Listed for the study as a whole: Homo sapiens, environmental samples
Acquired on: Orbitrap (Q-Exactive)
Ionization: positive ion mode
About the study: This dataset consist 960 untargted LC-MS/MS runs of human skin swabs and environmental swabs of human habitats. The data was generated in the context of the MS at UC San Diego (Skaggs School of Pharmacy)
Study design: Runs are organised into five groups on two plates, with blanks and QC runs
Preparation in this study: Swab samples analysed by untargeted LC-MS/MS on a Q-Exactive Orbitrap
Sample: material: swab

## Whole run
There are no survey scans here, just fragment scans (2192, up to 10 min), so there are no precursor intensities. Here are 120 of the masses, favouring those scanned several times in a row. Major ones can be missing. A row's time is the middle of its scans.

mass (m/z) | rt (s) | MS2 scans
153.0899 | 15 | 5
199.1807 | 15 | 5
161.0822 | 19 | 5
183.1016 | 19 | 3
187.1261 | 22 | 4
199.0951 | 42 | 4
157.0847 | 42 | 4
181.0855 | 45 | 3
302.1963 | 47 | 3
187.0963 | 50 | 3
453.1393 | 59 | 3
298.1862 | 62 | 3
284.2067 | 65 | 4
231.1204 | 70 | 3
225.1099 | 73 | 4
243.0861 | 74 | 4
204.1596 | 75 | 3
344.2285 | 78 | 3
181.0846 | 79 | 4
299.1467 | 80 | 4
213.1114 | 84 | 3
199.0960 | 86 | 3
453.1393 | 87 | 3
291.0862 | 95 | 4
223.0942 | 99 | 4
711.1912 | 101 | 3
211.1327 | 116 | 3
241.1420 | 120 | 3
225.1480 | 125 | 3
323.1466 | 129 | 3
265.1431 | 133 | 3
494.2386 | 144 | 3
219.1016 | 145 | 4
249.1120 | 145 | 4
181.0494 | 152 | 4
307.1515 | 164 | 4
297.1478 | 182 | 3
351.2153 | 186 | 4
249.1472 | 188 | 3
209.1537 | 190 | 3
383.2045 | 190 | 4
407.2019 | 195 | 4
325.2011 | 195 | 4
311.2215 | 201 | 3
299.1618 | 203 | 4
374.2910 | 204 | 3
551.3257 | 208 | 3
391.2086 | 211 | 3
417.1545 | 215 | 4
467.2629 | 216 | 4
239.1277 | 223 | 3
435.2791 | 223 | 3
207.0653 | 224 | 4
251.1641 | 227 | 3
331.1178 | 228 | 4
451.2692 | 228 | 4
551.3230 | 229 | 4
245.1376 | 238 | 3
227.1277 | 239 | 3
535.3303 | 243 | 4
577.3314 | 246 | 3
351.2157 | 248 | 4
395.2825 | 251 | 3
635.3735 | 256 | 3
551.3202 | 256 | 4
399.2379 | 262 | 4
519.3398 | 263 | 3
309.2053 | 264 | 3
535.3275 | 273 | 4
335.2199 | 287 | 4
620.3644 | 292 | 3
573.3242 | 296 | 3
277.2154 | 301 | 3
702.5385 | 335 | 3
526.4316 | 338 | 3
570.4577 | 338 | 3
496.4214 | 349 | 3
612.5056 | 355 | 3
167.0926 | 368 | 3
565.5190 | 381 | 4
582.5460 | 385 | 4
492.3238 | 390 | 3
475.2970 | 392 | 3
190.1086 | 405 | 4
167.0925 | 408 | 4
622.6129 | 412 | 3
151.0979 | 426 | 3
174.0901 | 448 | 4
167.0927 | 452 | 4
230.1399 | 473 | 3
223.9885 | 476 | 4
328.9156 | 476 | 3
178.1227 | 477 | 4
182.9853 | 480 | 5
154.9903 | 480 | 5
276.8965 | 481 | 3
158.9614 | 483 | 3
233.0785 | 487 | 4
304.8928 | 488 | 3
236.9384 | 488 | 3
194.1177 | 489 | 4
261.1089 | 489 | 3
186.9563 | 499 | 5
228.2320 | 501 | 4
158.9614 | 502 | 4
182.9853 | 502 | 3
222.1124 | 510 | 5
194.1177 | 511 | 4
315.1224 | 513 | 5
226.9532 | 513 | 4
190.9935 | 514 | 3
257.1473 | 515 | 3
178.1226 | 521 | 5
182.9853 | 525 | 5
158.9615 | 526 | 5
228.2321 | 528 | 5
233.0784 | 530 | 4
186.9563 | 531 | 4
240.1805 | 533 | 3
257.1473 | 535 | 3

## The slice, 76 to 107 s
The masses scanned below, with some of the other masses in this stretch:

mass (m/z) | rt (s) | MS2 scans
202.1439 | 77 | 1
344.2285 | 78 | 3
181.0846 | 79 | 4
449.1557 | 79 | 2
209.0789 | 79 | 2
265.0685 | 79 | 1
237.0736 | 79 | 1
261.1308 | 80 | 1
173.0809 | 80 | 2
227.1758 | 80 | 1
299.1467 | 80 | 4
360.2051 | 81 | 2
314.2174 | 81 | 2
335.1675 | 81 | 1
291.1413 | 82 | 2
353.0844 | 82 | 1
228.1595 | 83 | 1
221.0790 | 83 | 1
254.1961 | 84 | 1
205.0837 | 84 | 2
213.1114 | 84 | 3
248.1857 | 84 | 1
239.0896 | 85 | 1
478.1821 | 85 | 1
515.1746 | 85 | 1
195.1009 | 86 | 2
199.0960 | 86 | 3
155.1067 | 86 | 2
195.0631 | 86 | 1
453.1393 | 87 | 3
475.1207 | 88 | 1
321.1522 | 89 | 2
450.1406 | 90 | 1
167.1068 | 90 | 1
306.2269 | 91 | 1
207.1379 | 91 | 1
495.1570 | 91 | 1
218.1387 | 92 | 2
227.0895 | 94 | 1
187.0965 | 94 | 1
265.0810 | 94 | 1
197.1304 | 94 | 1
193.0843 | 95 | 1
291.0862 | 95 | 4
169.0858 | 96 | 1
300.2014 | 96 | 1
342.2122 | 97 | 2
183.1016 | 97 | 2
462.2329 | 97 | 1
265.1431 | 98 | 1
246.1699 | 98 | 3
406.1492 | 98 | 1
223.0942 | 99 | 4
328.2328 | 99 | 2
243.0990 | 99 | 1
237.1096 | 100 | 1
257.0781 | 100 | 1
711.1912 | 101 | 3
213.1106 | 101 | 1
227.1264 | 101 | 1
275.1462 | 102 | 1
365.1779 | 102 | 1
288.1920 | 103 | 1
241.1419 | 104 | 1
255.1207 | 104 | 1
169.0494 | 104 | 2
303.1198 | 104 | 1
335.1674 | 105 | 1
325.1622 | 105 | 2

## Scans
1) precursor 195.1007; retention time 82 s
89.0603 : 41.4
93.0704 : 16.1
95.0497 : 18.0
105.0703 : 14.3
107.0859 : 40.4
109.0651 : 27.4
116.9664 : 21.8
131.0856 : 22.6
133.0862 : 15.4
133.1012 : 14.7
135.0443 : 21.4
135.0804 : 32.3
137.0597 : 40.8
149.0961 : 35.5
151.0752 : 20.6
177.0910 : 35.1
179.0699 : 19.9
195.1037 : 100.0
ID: Candidate ion formulas, none certain: C11H15O3+, score 0.87. Assuming C11H15O3+: peaks explained: 179.0699 C10H11O3+, 177.0910 C11H13O2+, 151.0752 C9H11O2+, 149.0961 C10H13O+, 137.0597 C8H9O2+, 135.0443 C8H7O2+, 133.1012 C10H13+, 131.0856 C10H11+, 109.0651 C7H9O+, 107.0859 C8H11+, 105.0703 C8H9+, 95.0497 C6H7O+, 93.0704 C7H9+. Losses from the precursor: H2O to 177.0910, CH2O2 to 149.0961, CH2O2 + H2O to 131.0856.

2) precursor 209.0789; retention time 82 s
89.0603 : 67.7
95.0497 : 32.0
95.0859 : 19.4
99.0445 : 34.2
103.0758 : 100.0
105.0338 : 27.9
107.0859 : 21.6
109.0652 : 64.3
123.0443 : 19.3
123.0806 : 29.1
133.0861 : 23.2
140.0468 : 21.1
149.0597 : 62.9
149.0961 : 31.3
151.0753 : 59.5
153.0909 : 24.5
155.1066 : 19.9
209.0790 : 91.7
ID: Best ion formula, uncertain: C9H14NaO4+. The call may need more than this one scan.
Assigned peaks: 89.0603 = C4H9O2+ | 95.0497 = C6H7O+ | 95.0859 = C7H11+ | 99.0445 = C5H7O2+ | 103.0758 = C5H11O2+ | 105.0338 = C7H5O+ | 107.0859 = C8H11+ | 109.0652 = C7H9O+ | 123.0443 = C7H7O2+ | 133.0861 = C6H13O3+ (C3HNaO lost) | 140.0468 = C7H8O3+• | 149.0597 = C9H9O2+ | 151.0753 = C9H11O2+ | 209.0790 = C9H14NaO4+ precursor

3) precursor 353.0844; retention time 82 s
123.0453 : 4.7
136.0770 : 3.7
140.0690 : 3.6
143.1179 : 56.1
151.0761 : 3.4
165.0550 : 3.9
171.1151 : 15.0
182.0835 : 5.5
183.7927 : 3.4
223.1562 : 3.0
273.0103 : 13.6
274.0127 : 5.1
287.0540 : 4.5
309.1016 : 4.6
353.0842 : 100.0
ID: Low-mass fragments fit 151.0761 C9H11O2+, 143.1179 C7H15N2O+.

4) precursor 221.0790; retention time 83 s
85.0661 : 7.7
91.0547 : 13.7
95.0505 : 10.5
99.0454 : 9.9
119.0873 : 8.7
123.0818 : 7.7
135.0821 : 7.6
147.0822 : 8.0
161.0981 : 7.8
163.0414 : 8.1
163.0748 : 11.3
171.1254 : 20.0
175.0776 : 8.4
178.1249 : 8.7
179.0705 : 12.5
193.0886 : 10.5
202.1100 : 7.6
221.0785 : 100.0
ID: Best ion formula, uncertain: C10H14NaO4+. A better scan would help confirm this.

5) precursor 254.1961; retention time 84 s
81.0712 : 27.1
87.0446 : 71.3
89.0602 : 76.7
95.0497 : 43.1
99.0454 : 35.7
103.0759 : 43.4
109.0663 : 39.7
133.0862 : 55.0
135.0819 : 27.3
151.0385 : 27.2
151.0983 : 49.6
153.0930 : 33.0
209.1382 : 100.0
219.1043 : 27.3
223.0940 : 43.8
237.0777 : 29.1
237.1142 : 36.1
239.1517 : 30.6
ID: Likely formula C11H24O5 ([M+NH4]+, ion C11H28NO5+).

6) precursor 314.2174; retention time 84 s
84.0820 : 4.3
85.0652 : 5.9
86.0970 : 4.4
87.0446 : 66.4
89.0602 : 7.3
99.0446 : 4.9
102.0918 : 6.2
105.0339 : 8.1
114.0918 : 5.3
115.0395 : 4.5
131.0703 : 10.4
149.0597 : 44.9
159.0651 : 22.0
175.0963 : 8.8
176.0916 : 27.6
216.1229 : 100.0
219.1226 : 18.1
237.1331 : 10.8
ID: Best ion formula, uncertain: C13H32NO7+. The call may need more than this one scan.
Assigned peaks: 85.0652 = C5H9O+ | 87.0446 = C4H7O2+ | 89.0602 = C4H9O2+ | 99.0446 = C5H7O2+ | 105.0339 = C7H5O+ | 115.0395 = C5H7O3+ | 131.0703 = C6H11O3+ | 149.0597 = C9H9O2+ | 159.0651 = C7H11O4+ | 216.1229 = C10H18NO4+ | 219.1226 = C10H19O5+ | 237.1331 = C10H21O6+

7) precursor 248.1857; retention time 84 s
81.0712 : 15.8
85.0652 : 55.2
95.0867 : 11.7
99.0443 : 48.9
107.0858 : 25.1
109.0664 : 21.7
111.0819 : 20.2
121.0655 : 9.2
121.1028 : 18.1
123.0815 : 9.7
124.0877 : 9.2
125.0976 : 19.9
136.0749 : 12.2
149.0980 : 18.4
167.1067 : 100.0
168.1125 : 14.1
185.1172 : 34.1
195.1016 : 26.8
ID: Likely formula C12H22O4 ([M+NH4]+, ion C12H26NO4+).
Assigned peaks: 85.0652 = C5H9O+ | 99.0443 = C5H7O2+ | 107.0858 = C8H11+ | 121.0655 = C8H9O+ | 167.1067 = C10H15O2+ | 185.1172 = C10H17O3+

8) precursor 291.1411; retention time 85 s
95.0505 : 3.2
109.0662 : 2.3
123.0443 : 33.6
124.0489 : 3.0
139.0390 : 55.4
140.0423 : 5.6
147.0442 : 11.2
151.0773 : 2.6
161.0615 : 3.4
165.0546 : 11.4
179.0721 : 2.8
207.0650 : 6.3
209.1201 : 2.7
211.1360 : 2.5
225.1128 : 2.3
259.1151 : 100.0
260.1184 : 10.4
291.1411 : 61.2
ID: Best ion formula, uncertain: C11H24NaO7+. This ion alone may not settle the call.
Assigned peaks: 123.0443 = C7H7O2+ | 139.0390 = C7H7O3+ | 259.1151 = C10H20NaO6+ (CH4O lost) | 291.1411 = C11H24NaO7+ precursor

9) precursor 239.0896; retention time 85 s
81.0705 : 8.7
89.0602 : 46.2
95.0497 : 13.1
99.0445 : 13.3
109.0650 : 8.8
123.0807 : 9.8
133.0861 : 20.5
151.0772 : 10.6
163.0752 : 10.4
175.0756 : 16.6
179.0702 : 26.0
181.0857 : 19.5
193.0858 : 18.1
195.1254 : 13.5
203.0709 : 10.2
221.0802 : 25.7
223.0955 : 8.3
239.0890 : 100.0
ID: Losses from the precursor: H2O to 221.0802. Low-mass fragments fit 133.0861 C6H13O3+, 109.0650 C7H9O+, 99.0445 C5H7O2+, 95.0497 C6H7O+, 89.0602 C4H9O2+, 81.0705 C6H9+.

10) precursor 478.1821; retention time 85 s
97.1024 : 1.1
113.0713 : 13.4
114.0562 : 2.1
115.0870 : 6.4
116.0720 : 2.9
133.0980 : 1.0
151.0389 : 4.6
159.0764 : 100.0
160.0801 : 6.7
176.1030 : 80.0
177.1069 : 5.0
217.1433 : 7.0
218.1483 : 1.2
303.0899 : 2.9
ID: Low-mass fragments fit 159.0764 C6H11N2O3+, 115.0870 C5H11N2O+, 113.0713 C5H9N2O+.

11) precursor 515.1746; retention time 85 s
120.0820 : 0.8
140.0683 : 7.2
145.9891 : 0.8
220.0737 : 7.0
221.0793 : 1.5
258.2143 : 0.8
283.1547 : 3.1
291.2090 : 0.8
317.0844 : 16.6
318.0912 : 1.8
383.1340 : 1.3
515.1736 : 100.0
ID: Best ion formula, uncertain: C21H32NaO13+. A better scan would help confirm this.
Possible structures for C21H32O13 [M+Na]+ (probability): 20% COc1cc(COC2OC(COC3OCC(O)(CO)C3O)C(O)C(O)C2O)cc(OC)c1OC | 80% other
Assigned peaks: 220.0737 = C12H12O4+• | 283.1547 = C15H23O5+ | 317.0844 = C11H18NaO9+ | 383.1340 = C18H23O9+ | 515.1736 = C21H32NaO13+ precursor

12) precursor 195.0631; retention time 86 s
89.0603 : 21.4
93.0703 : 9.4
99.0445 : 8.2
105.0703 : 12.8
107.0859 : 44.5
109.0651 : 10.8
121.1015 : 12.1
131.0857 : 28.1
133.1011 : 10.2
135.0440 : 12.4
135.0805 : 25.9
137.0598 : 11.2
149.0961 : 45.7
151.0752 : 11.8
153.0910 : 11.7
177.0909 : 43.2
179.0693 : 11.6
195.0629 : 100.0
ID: Best ion formula, uncertain: C8H12NaO4+.

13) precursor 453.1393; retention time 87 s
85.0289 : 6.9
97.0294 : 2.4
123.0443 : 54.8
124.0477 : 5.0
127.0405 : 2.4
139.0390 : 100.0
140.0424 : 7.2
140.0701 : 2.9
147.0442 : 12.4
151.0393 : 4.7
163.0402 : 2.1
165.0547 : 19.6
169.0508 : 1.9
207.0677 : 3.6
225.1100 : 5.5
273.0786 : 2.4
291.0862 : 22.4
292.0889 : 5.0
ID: [M+H]+ of C21H24O11; a weak lead is Catechin 7-O-glucopyranoside, OCC1OC(Oc2cc(O)c3c(c2)OC(c2ccc(O)c(O)c2)C(O)C3)C(O)C(O)C1O or something close to it. Likely class: Flavonoids.
Assigned peaks: 85.0289 = C4H5O2+ | 123.0443 = C7H7O2+ | 139.0390 = C7H7O3+ | 147.0442 = C9H7O2+ | 151.0393 = C8H7O3+ | 165.0547 = C9H9O3+ | 291.0862 = C15H15O6+

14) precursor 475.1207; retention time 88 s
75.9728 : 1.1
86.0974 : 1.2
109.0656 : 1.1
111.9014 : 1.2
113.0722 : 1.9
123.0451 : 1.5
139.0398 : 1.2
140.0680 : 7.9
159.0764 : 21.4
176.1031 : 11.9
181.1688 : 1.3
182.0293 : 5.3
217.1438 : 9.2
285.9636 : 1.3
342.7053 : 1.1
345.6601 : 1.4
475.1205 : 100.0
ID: Appears at about the same time as scan 13, and the two masses fit one molecule, C21H24O11, as [M+H]+ there and [M+Na]+ here. The ion is then C21H24NaO11+.

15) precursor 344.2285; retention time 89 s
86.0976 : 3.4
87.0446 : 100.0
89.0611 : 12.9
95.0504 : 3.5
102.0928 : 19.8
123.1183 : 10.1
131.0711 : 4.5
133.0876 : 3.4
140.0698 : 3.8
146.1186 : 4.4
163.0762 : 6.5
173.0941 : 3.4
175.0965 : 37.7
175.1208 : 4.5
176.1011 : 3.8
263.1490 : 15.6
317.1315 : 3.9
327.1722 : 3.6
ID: Tentatively heptaethylene glycol, OCCOCCOCCOCCOCCOCCOCCO (C14H30O8, [M+NH4]+). A better scan would help confirm this.
Possible structures for C14H30O8 [M+NH4]+ (probability): 67% heptaethylene glycol, OCCOCCOCCOCCOCCOCCOCCO | 33% other
Assigned peaks: 87.0446 = C4H7O2+ | 131.0711 = C6H11O3+ | 163.0762 = C10H11O2+ | 175.0965 = C8H15O4+ | 263.1490 = C12H23O6+

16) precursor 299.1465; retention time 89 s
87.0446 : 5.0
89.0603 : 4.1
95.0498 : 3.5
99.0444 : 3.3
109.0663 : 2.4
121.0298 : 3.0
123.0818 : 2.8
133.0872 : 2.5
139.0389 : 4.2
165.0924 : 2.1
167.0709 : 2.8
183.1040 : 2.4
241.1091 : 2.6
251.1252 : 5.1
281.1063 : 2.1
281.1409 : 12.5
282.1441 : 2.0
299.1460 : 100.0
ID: Composition C13H24NaO6+; not identified further. A better scan would help confirm this.

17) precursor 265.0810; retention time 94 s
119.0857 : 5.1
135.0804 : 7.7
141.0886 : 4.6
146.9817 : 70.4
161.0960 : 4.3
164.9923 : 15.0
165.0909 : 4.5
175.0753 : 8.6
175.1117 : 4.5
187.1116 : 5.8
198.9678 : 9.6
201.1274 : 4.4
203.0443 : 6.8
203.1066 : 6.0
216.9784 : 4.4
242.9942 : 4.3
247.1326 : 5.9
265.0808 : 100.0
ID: Likely formula C8H19O6P ([M+Na]+, ion C8H19NaO6P+). A better scan would help confirm this.
Possible structures for C8H19O6P [M+Na]+ (probability): 34% 2-butoxyethyl 2-hydroxyethyl hydrogen phosphate, CCCCOCCOP(=O)(O)OCCO | 66% other
Assigned peaks: 141.0886 = C6H14NaO2+ | 146.9817 = C2H5NaO4P+ | 164.9923 = C2H7NaO5P+ | 203.0443 = C6H13NaO4P+ (C2H6O2 lost) | 265.0808 = C8H19NaO6P+ precursor

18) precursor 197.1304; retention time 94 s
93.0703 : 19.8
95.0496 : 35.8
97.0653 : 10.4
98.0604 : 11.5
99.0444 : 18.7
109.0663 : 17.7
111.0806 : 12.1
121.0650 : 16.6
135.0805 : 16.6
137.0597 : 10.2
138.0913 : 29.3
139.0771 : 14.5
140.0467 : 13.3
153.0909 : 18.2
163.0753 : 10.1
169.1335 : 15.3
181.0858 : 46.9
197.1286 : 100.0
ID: Best ion formula, uncertain: C10H17N2O2+.
Assigned peaks: 93.0703 = C7H9+ | 95.0496 = C6H7O+ | 97.0653 = C6H9O+ | 98.0604 = C5H8NO+ (C5H9NO lost) | 99.0444 = C5H7O2+ (C5H10N2 lost) | 111.0806 = C7H11O+ (C3H6N2O lost) | 121.0650 = C8H9O+ (C2H8N2O lost) | 137.0597 = C8H9O2+ (C2H8N2 lost) | 138.0913 = C8H12NO+ (C2H5NO lost) | 153.0909 = C9H13O2+ (CH4N2 lost) | 169.1335 = C9H17N2O+ (CO lost) | 197.1286 = C10H17N2O2+ precursor

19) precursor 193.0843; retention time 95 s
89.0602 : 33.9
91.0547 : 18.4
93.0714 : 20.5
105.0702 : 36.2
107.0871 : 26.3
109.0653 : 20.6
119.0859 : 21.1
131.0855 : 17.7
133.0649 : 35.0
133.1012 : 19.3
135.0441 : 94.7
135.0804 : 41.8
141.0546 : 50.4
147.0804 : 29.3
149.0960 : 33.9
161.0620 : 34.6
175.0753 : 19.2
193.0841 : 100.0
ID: Best ion formula, uncertain: C9H14NaO3+. The call may need more than this one scan.

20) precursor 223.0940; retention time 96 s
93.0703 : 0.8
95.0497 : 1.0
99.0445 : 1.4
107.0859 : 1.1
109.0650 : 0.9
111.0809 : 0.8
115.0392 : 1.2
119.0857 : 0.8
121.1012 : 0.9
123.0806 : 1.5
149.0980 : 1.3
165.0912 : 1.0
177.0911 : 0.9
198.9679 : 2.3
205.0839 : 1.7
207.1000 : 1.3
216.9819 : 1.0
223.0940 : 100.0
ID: Likely formula C10H16O4 ([M+Na]+, ion C10H16NaO4+).
Assigned peaks: 93.0703 = C7H9+ | 95.0497 = C6H7O+ | 99.0445 = C5H7O2+ | 107.0859 = C8H11+ | 109.0650 = C7H9O+ | 111.0809 = C7H11O+ | 115.0392 = C5H7O3+ | 119.0857 = C9H11+ | 121.1012 = C9H13+ | 165.0912 = C10H13O2+ | 205.0839 = C10H14NaO3+ (H2O lost) | 223.0940 = C10H16NaO4+ precursor

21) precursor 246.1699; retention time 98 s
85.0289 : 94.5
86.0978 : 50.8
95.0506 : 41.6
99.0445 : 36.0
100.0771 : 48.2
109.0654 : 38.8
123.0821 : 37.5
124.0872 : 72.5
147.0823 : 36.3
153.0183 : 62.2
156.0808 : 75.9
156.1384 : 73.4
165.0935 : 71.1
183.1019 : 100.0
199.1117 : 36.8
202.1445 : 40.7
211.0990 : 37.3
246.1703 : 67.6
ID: Composition C12H24NO4+; not identified further.

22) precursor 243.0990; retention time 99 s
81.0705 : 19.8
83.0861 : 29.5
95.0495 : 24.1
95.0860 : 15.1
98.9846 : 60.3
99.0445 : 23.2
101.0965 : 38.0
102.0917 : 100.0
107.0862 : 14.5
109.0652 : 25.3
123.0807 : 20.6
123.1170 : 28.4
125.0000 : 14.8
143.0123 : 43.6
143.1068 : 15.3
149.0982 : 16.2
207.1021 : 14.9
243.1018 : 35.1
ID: Composition C8H20O6P+; not identified further. A better scan would help confirm this.
Assigned peaks: 81.0705 = C6H9+ | 83.0861 = C6H11+ | 95.0495 = C6H7O+ | 95.0860 = C7H11+ | 98.9846 = H4O4P+ | 99.0445 = C5H7O2+ | 101.0965 = C6H13O+ | 107.0862 = C8H11+ | 109.0652 = C7H9O+ | 125.0000 = C2H6O4P+ | 143.1068 = C8H15O2+ | 243.1018 = C8H20O6P+ precursor

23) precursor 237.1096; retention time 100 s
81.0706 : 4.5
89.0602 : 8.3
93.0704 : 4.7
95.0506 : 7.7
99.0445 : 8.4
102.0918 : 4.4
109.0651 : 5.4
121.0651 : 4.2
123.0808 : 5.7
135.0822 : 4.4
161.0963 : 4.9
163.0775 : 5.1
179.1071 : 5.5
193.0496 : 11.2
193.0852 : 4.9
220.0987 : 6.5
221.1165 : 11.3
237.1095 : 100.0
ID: Best ion formula, uncertain: C11H18NaO4+. A better scan would help confirm this.

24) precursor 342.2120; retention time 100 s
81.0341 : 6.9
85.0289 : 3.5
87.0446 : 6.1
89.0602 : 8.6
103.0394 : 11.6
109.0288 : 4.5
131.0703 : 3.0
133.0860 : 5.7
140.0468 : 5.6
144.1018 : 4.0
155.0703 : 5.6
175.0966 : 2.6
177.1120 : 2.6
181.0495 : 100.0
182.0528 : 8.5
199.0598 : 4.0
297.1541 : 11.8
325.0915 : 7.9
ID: Best ion formula, uncertain: C14H32NO8+.
Assigned peaks: 81.0341 = C5H5O+ | 87.0446 = C4H7O2+ | 89.0602 = C4H9O2+ | 103.0394 = C4H7O3+ | 109.0288 = C6H5O2+ | 133.0860 = C6H13O3+ | 155.0703 = C8H11O3+ | 181.0495 = C9H9O4+ | 297.1541 = C12H25O8+ (C2H7N lost)

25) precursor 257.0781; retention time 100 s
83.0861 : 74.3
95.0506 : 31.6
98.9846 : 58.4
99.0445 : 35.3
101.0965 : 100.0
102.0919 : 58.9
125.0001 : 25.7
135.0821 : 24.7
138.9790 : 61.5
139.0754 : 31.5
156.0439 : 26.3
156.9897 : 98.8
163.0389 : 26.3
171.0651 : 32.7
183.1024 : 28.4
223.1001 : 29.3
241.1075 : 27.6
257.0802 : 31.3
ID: Low-mass fragments fit 101.0965 C6H13O+, 99.0445 C5H7O2+, 83.0861 C6H11+.

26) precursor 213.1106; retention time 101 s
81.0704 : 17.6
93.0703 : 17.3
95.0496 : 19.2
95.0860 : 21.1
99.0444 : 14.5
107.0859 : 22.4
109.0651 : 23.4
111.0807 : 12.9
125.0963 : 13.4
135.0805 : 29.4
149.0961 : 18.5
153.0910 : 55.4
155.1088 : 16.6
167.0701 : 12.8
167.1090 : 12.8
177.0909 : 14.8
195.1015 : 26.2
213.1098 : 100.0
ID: Losses from the precursor: C2H6O to 167.0701. Low-mass fragments fit 149.0961 C10H13O+, 111.0807 C7H11O+, 109.0651 C7H9O+, 107.0859 C8H11+, 99.0444 C5H7O2+, 95.0860 C7H11+, 95.0496 C6H7O+, 93.0703 C7H9+.

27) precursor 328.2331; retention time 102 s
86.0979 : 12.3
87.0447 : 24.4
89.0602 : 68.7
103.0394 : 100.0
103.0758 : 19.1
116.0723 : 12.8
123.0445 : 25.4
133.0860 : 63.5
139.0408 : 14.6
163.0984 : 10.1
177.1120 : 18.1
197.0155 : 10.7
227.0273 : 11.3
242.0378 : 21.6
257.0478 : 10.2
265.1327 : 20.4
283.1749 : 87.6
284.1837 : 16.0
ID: Likely formula C14H30O7 ([M+NH4]+, ion C14H34NO7+). Likely class: Organooxygen compounds.
Possible structures for C14H30O7 [M+NH4]+ (probability): 38% CCOCCOCCOCCOCCOCCOCCO | 4% CCC(O)COCCOCCOCCOCCOCCO | 58% other
Assigned peaks: 87.0447 = C4H7O2+ | 89.0602 = C4H9O2+ | 103.0394 = C4H7O3+ | 103.0758 = C5H11O2+ | 123.0445 = C7H7O2+ | 133.0860 = C6H13O3+ | 163.0984 = C10H13NO+• | 177.1120 = C8H17O4+ | 283.1749 = C12H27O7+ (C2H7N lost)

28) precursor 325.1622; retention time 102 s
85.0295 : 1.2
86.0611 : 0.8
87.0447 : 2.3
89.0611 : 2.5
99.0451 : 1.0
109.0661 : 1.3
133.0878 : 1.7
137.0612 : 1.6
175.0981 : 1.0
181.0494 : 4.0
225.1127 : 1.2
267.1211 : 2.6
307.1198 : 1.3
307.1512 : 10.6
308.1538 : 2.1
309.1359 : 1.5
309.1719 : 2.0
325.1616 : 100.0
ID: Best ion formula, uncertain: C15H26NaO6+.

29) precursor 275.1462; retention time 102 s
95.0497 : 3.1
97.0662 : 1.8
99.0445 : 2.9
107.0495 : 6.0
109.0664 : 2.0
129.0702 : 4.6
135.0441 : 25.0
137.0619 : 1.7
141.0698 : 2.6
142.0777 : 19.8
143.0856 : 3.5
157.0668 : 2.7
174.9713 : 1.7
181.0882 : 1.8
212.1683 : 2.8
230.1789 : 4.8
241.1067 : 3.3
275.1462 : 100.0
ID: Composition C11H24NaO6+; not identified further. This ion alone may not settle the call.

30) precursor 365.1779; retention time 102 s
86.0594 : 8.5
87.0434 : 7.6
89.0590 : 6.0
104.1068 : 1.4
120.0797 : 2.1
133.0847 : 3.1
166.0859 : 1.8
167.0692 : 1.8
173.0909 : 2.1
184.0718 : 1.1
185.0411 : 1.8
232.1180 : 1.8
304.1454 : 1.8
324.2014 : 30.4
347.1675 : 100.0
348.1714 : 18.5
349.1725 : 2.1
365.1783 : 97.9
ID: Losses from the precursor: H2O to 347.1675. Low-mass fragments fit 89.0590 C4H9O2+, 86.0594 C4H8NO+.

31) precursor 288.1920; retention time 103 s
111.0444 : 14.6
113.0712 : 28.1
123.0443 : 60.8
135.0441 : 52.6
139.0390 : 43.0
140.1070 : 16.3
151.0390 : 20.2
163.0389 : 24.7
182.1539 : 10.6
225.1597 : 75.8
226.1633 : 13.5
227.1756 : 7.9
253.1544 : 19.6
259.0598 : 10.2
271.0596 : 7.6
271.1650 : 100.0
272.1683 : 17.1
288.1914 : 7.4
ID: Likely formula C13H25N3O4 ([M+H]+, ion C13H26N3O4+). Likely class: Carboxylic acids and derivatives.
Possible structures for C13H25N3O4 [M+H]+ (probability): 10% Citrulline-C7:0, CCCCCCC(=O)NC(CCCNC(N)=O)C(=O)O (in silico) | 90% other
Assigned peaks: 111.0444 = C6H7O2+ | 113.0712 = C5H9N2O+ | 123.0443 = C7H7O2+ | 135.0441 = C8H7O2+ | 139.0390 = C7H7O3+ | 140.1070 = C8H14NO+ | 151.0390 = C8H7O3+ | 182.1539 = C11H20NO+ | 225.1597 = C12H21N2O2+ (CH5NO2 lost) | 227.1756 = C12H23N2O2+ (CH3NO2 lost) | 253.1544 = C13H21N2O3+ (H2O + NH3 lost) | 271.1650 = C13H23N2O4+ (NH3 lost) | 288.1914 = C13H26N3O4+ precursor

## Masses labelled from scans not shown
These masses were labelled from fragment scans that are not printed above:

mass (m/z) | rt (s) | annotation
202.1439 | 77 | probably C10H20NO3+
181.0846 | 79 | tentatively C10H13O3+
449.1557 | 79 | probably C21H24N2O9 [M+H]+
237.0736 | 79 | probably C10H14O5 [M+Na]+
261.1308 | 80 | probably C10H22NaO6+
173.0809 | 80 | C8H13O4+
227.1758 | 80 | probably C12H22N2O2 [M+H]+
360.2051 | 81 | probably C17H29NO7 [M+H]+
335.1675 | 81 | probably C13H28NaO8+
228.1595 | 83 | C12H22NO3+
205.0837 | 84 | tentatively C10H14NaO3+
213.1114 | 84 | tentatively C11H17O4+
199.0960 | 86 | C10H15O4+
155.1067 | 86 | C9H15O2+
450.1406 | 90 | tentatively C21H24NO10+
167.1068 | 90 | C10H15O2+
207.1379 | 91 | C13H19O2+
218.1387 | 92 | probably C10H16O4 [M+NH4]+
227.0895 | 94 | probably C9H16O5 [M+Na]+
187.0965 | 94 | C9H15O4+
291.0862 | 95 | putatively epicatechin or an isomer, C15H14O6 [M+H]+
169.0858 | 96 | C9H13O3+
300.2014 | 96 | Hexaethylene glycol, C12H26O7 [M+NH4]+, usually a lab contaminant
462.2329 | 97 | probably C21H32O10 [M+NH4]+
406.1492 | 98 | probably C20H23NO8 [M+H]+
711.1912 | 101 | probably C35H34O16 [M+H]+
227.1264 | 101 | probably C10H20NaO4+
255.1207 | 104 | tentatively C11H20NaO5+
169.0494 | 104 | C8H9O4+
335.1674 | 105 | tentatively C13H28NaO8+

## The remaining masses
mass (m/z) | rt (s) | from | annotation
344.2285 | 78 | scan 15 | tentatively heptaethylene glycol, C14H30O8 [M+NH4]+, usually a lab contaminant
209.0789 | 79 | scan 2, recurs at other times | tentatively C9H14NaO4+ (perhaps background, or a peak's tail)
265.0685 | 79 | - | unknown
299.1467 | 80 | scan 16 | probably C13H24NaO6+
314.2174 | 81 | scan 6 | tentatively C13H32NO7+
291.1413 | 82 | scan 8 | tentatively C11H24NaO7+
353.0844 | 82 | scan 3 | unknown
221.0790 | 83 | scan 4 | tentatively C10H14NaO4+
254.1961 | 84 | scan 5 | probably C11H24O5 [M+NH4]+
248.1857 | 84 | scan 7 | probably C12H22O4 [M+NH4]+
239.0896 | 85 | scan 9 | unknown
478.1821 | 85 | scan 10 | unknown
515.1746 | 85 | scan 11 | tentatively C21H32NaO13+
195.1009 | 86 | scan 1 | unknown
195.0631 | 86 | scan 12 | tentatively C8H12NaO4+
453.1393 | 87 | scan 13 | tentatively Catechin 7-O-glucopyranoside or an isomer, C21H24O11 [M+H]+
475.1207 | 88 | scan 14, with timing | probably [M+Na]+ of the molecule that gives 453.1393 (tentatively Catechin 7-O-glucopyranoside or an isomer)
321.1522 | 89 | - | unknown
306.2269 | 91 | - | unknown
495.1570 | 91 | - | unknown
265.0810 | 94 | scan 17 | probably C8H19O6P [M+Na]+
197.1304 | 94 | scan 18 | tentatively C10H17N2O2+
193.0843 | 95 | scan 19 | tentatively C9H14NaO3+
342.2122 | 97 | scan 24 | tentatively C14H32NO8+
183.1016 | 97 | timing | probably [M+H-H2O]+ of the molecule that gives 218.1387 (C10H16O4)
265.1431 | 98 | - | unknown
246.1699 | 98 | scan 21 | probably C12H24NO4+
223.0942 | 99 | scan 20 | probably C10H16O4 [M+Na]+
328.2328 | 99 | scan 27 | probably C14H30O7 [M+NH4]+, in a PEG-type series, so probably a contaminant
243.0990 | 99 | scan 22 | probably C8H20O6P+
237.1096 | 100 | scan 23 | tentatively C11H18NaO4+
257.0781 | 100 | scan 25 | unknown
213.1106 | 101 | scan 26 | unknown
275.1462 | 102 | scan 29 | probably C11H24NaO6+
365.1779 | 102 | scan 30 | unknown
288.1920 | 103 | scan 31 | probably C13H25N3O4 [M+H]+
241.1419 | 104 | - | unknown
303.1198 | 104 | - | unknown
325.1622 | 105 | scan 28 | tentatively C15H26NaO6+

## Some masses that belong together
- At 87 s, 2 masses probably come from one molecule, tentatively Catechin 7-O-glucopyranoside or an isomer (C21H24O11): 453.1393 [M+H]+ and 475.1207 [M+Na]+.
- At 92 s, 2 masses probably come from one molecule, C10H16O4: 218.1387 [M+NH4]+ and 183.1016 [M+H-H2O]+.